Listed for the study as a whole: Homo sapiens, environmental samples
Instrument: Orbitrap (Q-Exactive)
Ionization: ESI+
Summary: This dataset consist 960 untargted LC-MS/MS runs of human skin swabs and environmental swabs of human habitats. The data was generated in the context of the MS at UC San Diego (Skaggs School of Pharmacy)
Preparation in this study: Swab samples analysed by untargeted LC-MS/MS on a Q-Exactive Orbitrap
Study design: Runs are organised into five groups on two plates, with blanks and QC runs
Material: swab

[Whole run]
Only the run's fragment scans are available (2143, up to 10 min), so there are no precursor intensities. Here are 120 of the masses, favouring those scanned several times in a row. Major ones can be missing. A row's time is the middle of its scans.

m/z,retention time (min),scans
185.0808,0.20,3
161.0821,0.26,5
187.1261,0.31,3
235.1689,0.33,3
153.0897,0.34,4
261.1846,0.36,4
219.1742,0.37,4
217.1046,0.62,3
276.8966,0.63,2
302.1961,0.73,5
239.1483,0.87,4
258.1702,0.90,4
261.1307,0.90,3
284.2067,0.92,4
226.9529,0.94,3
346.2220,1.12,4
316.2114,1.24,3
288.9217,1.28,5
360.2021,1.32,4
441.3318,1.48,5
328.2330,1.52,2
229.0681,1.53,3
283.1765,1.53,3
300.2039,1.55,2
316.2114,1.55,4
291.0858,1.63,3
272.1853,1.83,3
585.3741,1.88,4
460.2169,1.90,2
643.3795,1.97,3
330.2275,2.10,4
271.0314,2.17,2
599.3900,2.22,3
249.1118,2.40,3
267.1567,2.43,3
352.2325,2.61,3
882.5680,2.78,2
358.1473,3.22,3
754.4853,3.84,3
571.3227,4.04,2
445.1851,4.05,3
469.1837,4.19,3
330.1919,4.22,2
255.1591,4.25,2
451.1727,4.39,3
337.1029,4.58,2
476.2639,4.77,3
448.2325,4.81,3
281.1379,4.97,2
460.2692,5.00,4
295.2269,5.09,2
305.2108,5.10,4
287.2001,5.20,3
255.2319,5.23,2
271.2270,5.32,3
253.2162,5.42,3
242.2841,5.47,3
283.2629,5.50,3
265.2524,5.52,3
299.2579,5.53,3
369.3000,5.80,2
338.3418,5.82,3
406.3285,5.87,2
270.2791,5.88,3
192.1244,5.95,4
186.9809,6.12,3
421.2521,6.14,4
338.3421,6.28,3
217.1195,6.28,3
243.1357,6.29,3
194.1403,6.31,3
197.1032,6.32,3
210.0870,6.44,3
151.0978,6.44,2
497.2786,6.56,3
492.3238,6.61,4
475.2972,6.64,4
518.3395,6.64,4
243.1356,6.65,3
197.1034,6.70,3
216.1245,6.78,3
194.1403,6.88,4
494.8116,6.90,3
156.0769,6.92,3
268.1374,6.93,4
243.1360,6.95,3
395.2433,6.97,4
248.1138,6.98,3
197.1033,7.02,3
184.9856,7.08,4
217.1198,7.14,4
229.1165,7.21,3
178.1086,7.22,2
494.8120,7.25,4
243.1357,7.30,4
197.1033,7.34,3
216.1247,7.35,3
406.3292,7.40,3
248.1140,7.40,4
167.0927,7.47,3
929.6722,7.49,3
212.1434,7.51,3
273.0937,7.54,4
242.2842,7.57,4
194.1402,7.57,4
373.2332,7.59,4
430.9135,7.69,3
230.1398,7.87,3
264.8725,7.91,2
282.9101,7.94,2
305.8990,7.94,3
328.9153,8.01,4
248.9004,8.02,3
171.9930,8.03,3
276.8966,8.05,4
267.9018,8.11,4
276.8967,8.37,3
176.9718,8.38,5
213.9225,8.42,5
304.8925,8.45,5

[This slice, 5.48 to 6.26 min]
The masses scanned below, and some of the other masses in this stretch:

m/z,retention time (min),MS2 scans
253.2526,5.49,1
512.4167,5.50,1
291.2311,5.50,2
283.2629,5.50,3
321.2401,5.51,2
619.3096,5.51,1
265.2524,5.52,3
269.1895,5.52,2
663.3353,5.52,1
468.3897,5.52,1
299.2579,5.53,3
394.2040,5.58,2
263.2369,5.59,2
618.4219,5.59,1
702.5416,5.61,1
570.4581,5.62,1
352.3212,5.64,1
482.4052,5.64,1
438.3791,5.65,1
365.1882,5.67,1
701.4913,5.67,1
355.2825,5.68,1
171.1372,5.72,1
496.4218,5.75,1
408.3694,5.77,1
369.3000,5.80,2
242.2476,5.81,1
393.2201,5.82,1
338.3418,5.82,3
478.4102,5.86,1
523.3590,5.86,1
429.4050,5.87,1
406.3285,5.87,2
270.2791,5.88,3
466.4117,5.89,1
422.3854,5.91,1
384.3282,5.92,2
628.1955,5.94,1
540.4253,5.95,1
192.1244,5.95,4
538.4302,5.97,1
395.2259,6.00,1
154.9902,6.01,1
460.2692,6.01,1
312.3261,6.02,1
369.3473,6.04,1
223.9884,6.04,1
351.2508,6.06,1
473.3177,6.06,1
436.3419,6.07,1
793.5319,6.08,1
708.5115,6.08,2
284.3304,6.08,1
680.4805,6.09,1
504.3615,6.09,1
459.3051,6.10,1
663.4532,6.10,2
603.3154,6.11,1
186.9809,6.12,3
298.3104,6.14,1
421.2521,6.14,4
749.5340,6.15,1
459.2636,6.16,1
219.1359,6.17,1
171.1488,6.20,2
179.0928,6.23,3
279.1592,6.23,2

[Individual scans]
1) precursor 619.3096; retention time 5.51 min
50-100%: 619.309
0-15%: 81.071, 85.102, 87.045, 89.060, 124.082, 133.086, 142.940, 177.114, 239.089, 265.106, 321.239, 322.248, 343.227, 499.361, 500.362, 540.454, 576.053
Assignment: Small ions: 133.086 C6H13O3+, 89.060 C4H9O2+. Commonly read as 133.086 (polyethylene glycol unit), 89.060 (polyethylene glycol unit), though other structures fit.

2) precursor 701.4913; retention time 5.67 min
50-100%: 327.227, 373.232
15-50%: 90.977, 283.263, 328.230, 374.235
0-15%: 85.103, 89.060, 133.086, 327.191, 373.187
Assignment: Small ions: 133.086 C6H13O3+, 89.060 C4H9O2+.

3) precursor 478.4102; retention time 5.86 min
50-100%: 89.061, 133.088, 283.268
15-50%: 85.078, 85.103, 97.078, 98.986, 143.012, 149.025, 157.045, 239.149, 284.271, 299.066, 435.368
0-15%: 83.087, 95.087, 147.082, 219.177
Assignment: Best ion formula, uncertain: C26H56NO6+. This ion alone may not settle the call. Much of the strong signal is not assigned to this ion.

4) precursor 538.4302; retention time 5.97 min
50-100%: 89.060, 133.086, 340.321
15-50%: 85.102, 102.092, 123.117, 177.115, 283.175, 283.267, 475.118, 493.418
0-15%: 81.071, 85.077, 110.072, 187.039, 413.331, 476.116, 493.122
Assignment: Best ion formula, uncertain: C28H60NO8+. A better scan would help confirm this. Confidence 0.70.
Fragment ions: 123.117 C9H15+ | 85.102 C6H13+ | 81.071 C6H9+

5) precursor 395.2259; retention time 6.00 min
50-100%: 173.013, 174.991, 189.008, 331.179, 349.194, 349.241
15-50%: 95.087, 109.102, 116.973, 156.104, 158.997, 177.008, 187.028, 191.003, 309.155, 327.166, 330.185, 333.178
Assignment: Probably not a sample metabolite as such: calcium adduct ion, CaC16H39N2O4S+. Confidence 0.64.

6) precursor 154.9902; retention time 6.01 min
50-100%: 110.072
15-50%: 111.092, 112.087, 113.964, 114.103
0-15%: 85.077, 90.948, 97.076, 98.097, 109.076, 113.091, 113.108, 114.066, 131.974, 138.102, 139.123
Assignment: No confident match or formula.

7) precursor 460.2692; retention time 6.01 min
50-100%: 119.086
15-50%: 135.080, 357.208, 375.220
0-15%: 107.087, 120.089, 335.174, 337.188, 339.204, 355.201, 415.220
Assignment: Best ion formula, uncertain: C26H38NO6+. A better scan would help confirm this. Confidence 0.84.
Fragment ions: 375.220 C25H29NO2+• | 337.188 C18H27NO5+• | 135.080 C9H11O+ | 119.086 C9H11+

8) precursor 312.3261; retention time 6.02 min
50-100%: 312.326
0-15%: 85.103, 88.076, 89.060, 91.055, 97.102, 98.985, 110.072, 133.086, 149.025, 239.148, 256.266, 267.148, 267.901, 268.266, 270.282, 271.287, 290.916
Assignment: Ion C20H42NO+, likely [M+H]+ of C20H41NO; structure open.

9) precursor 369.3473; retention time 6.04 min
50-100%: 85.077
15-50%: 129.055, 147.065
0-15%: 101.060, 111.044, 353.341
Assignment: Best ion formula, uncertain: C22H45N2O2+. Confidence 0.62.
Possible structures for C22H44N2O2 [M+H]+ (probability): CCCCCCCCCCCCCCCCCC(=O)NCCCC(N)=O (in silico) (17%) | not listed (83%)
Fragment ions: 111.044 C6H7O2+ | 101.060 C5H9O2+ | 85.077 C4H9N2+

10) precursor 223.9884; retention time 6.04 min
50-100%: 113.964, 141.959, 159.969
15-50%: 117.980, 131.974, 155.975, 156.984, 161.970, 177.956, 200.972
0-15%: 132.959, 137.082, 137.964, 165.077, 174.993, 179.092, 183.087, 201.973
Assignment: Reads as inorganic or metal-containing ion. Confidence 0.80.

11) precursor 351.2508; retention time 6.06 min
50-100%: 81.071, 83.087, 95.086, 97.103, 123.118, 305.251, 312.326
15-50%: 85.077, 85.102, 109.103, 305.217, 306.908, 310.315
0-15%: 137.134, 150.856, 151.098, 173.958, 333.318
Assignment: Small ions: 151.098 C7H11N4+, 95.086 C7H11+.

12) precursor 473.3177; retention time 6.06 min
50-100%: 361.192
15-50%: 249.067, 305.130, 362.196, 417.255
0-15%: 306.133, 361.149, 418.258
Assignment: Ion C29H46O3P+, likely [M+H]+ of C29H45O3P; structure open.

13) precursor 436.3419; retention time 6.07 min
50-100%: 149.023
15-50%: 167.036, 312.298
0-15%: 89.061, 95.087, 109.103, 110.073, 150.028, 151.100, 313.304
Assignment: Best ion formula, uncertain: C26H46NO4+. This ion alone may not settle the call. Confidence 0.78.
Fragment ions: 149.023 C8H5O3+

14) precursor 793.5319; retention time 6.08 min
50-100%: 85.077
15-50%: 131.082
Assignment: Best ion formula, uncertain: C41H77O14+. This ion alone may not settle the call. Much of the strong signal is not assigned to this ion.

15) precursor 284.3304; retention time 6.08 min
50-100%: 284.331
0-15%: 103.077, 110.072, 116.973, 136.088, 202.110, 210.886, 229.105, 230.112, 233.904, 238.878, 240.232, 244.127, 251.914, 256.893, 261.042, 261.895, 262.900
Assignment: Best ion formula, uncertain: C19H42N+. A better scan would help confirm this.

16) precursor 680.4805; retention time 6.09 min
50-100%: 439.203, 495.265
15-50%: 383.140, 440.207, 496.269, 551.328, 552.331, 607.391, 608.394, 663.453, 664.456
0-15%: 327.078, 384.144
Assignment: Ion formula C42H67NO4P+; adduct and structure open.

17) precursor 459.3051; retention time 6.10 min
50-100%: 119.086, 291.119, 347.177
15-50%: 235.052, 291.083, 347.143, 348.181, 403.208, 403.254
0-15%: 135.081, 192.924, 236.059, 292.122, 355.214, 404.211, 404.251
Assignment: Small ions: 135.081 C9H11O+, 119.086 C9H11+.

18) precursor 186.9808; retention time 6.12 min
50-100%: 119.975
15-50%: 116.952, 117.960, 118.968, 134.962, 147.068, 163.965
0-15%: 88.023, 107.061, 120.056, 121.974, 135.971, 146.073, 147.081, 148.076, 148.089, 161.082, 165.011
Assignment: Reads as inorganic or metal-containing ion. A better scan would help confirm this. Confidence 0.78.

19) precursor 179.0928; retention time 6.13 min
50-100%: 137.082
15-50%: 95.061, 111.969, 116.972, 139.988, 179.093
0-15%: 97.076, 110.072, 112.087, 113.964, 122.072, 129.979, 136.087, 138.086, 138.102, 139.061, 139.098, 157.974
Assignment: Ion C8H11N4O+, likely [M+H]+ of C8H10N4O; structure open. Confidence 0.82.
Fragment ions: 179.093 precursor | 139.061 C5H7N4O+ (C3H4 lost) | 137.082 C6H9N4+ (C2H2O lost) | 136.087 C7H10N3+ (HNCO lost) | 122.072 C6H8N3+ (C2H3NO lost) | 112.087 C5H10N3+ (C3HNO lost) | 110.072 C5H8N3+ (C3H3NO lost) | 97.076 C5H9N2+ (C3H2N2O lost) | 95.061 C5H7N2+ (C3H4N2O lost)

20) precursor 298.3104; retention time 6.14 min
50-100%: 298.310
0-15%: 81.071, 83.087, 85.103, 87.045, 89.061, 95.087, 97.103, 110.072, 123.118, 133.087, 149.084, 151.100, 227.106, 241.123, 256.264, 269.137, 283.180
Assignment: Best ion formula, uncertain: C19H40NO+.

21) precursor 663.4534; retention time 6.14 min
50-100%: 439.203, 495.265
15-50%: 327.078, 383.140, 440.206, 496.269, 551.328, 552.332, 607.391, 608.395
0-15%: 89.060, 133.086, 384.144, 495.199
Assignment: Ion formula C42H64O4P+; adduct and structure open.

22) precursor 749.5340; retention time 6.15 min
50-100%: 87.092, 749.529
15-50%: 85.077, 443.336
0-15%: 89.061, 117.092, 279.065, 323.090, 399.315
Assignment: Small ions: 87.092 C4H11N2+, 85.077 C4H9N2+.

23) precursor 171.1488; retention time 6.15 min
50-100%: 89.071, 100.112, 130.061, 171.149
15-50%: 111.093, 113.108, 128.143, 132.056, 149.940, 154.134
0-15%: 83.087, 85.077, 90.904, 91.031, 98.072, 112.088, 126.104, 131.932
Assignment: Best ion formula, uncertain: C9H19N2O+.

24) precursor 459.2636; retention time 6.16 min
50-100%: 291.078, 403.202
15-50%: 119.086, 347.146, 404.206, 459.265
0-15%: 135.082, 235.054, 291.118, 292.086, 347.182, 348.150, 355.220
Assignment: Losses from the precursor: C4H8 to 403.202. Small ions: 119.086 C9H11+.

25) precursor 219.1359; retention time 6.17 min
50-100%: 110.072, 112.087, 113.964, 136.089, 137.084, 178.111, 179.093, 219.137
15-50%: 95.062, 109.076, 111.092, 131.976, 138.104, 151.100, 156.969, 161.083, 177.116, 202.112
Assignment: Best ion formula, uncertain: C10H15N6+. This ion alone may not settle the call. Much of the strong signal is not assigned to this ion.

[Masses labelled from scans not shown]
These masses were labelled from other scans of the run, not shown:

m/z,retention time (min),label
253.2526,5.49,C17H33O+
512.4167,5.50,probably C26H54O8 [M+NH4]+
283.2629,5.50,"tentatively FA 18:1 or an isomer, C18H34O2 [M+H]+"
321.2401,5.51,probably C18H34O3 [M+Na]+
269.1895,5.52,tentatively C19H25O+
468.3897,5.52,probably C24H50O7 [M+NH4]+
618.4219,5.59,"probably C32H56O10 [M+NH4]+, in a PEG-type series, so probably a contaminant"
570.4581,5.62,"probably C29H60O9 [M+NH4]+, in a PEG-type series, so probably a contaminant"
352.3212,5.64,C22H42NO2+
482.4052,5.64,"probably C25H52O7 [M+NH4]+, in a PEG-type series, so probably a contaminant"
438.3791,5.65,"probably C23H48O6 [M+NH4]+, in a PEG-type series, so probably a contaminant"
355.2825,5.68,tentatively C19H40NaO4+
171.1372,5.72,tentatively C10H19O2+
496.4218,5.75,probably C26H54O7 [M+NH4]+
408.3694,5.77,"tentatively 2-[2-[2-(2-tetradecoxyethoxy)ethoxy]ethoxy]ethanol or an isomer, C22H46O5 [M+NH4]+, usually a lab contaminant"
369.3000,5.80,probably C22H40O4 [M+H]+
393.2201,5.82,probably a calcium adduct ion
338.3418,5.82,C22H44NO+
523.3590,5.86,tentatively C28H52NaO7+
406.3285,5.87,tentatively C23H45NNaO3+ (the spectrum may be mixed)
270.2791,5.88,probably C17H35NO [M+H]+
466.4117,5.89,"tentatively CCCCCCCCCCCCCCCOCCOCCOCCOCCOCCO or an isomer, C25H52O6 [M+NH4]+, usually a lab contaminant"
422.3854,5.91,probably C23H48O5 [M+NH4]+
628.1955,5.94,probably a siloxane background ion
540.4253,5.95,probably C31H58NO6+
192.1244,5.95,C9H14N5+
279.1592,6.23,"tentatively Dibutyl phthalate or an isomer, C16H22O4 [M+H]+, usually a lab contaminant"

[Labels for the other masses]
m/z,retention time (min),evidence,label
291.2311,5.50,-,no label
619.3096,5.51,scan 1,no label
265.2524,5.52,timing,probably [M+H-H2O]+ of the molecule that gives 283.2629 (tentatively FA 18:1 or an isomer)
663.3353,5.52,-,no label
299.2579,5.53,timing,probably [M+H]+ of the molecule that gives 321.2401 (C18H34O3)
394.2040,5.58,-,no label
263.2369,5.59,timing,probably [M+H-2H2O]+ of the molecule that gives 321.2401 (C18H34O3)
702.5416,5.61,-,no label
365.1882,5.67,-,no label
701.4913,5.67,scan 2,no label
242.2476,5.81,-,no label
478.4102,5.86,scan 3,tentatively C26H56NO6+ (the spectrum may be mixed)
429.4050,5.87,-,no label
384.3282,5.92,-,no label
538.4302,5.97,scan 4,"tentatively C28H60NO8+, in a PEG-type series, so probably a contaminant"
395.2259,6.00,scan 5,probably a calcium adduct ion
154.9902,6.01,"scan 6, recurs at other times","no label (perhaps background, or a peak's tail)"
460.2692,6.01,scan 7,tentatively C26H38NO6+
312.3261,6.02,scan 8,probably C20H41NO [M+H]+
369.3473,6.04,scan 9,tentatively C22H45N2O2+
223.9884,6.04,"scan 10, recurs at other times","probably an inorganic or metal-containing ion (perhaps background, or a peak's tail)"
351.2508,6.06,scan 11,no label
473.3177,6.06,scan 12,probably C29H45O3P [M+H]+
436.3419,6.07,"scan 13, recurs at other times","tentatively C26H46NO4+ (perhaps background, or a peak's tail)"
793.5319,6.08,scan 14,tentatively C41H77O14+ (the spectrum may be mixed)
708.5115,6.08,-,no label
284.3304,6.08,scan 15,tentatively C19H42N+
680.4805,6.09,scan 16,probably C42H67NO4P+
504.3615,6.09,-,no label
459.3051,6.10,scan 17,no label
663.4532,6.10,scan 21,probably C42H64O4P+
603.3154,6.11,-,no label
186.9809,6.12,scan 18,probably an inorganic or metal-containing ion
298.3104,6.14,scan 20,tentatively C19H40NO+
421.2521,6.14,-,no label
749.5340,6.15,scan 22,no label
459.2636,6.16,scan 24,no label
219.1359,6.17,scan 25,tentatively C10H15N6+ (the spectrum may be mixed)
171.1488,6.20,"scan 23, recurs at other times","tentatively C9H19N2O+ (perhaps background, or a peak's tail)"
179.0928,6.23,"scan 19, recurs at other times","probably C8H10N4O [M+H]+ (perhaps background, or a peak's tail)"

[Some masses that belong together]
- At 5.50 min, 2 masses probably come from one molecule, tentatively FA 18:1 or an isomer (C18H34O2): 283.2629 [M+H]+ and 265.2524 [M+H-H2O]+.
- At 5.51 min, 3 masses probably come from one molecule, C18H34O3: 321.2401 [M+Na]+, 299.2579 [M+H]+ and 263.2369 [M+H-2H2O]+.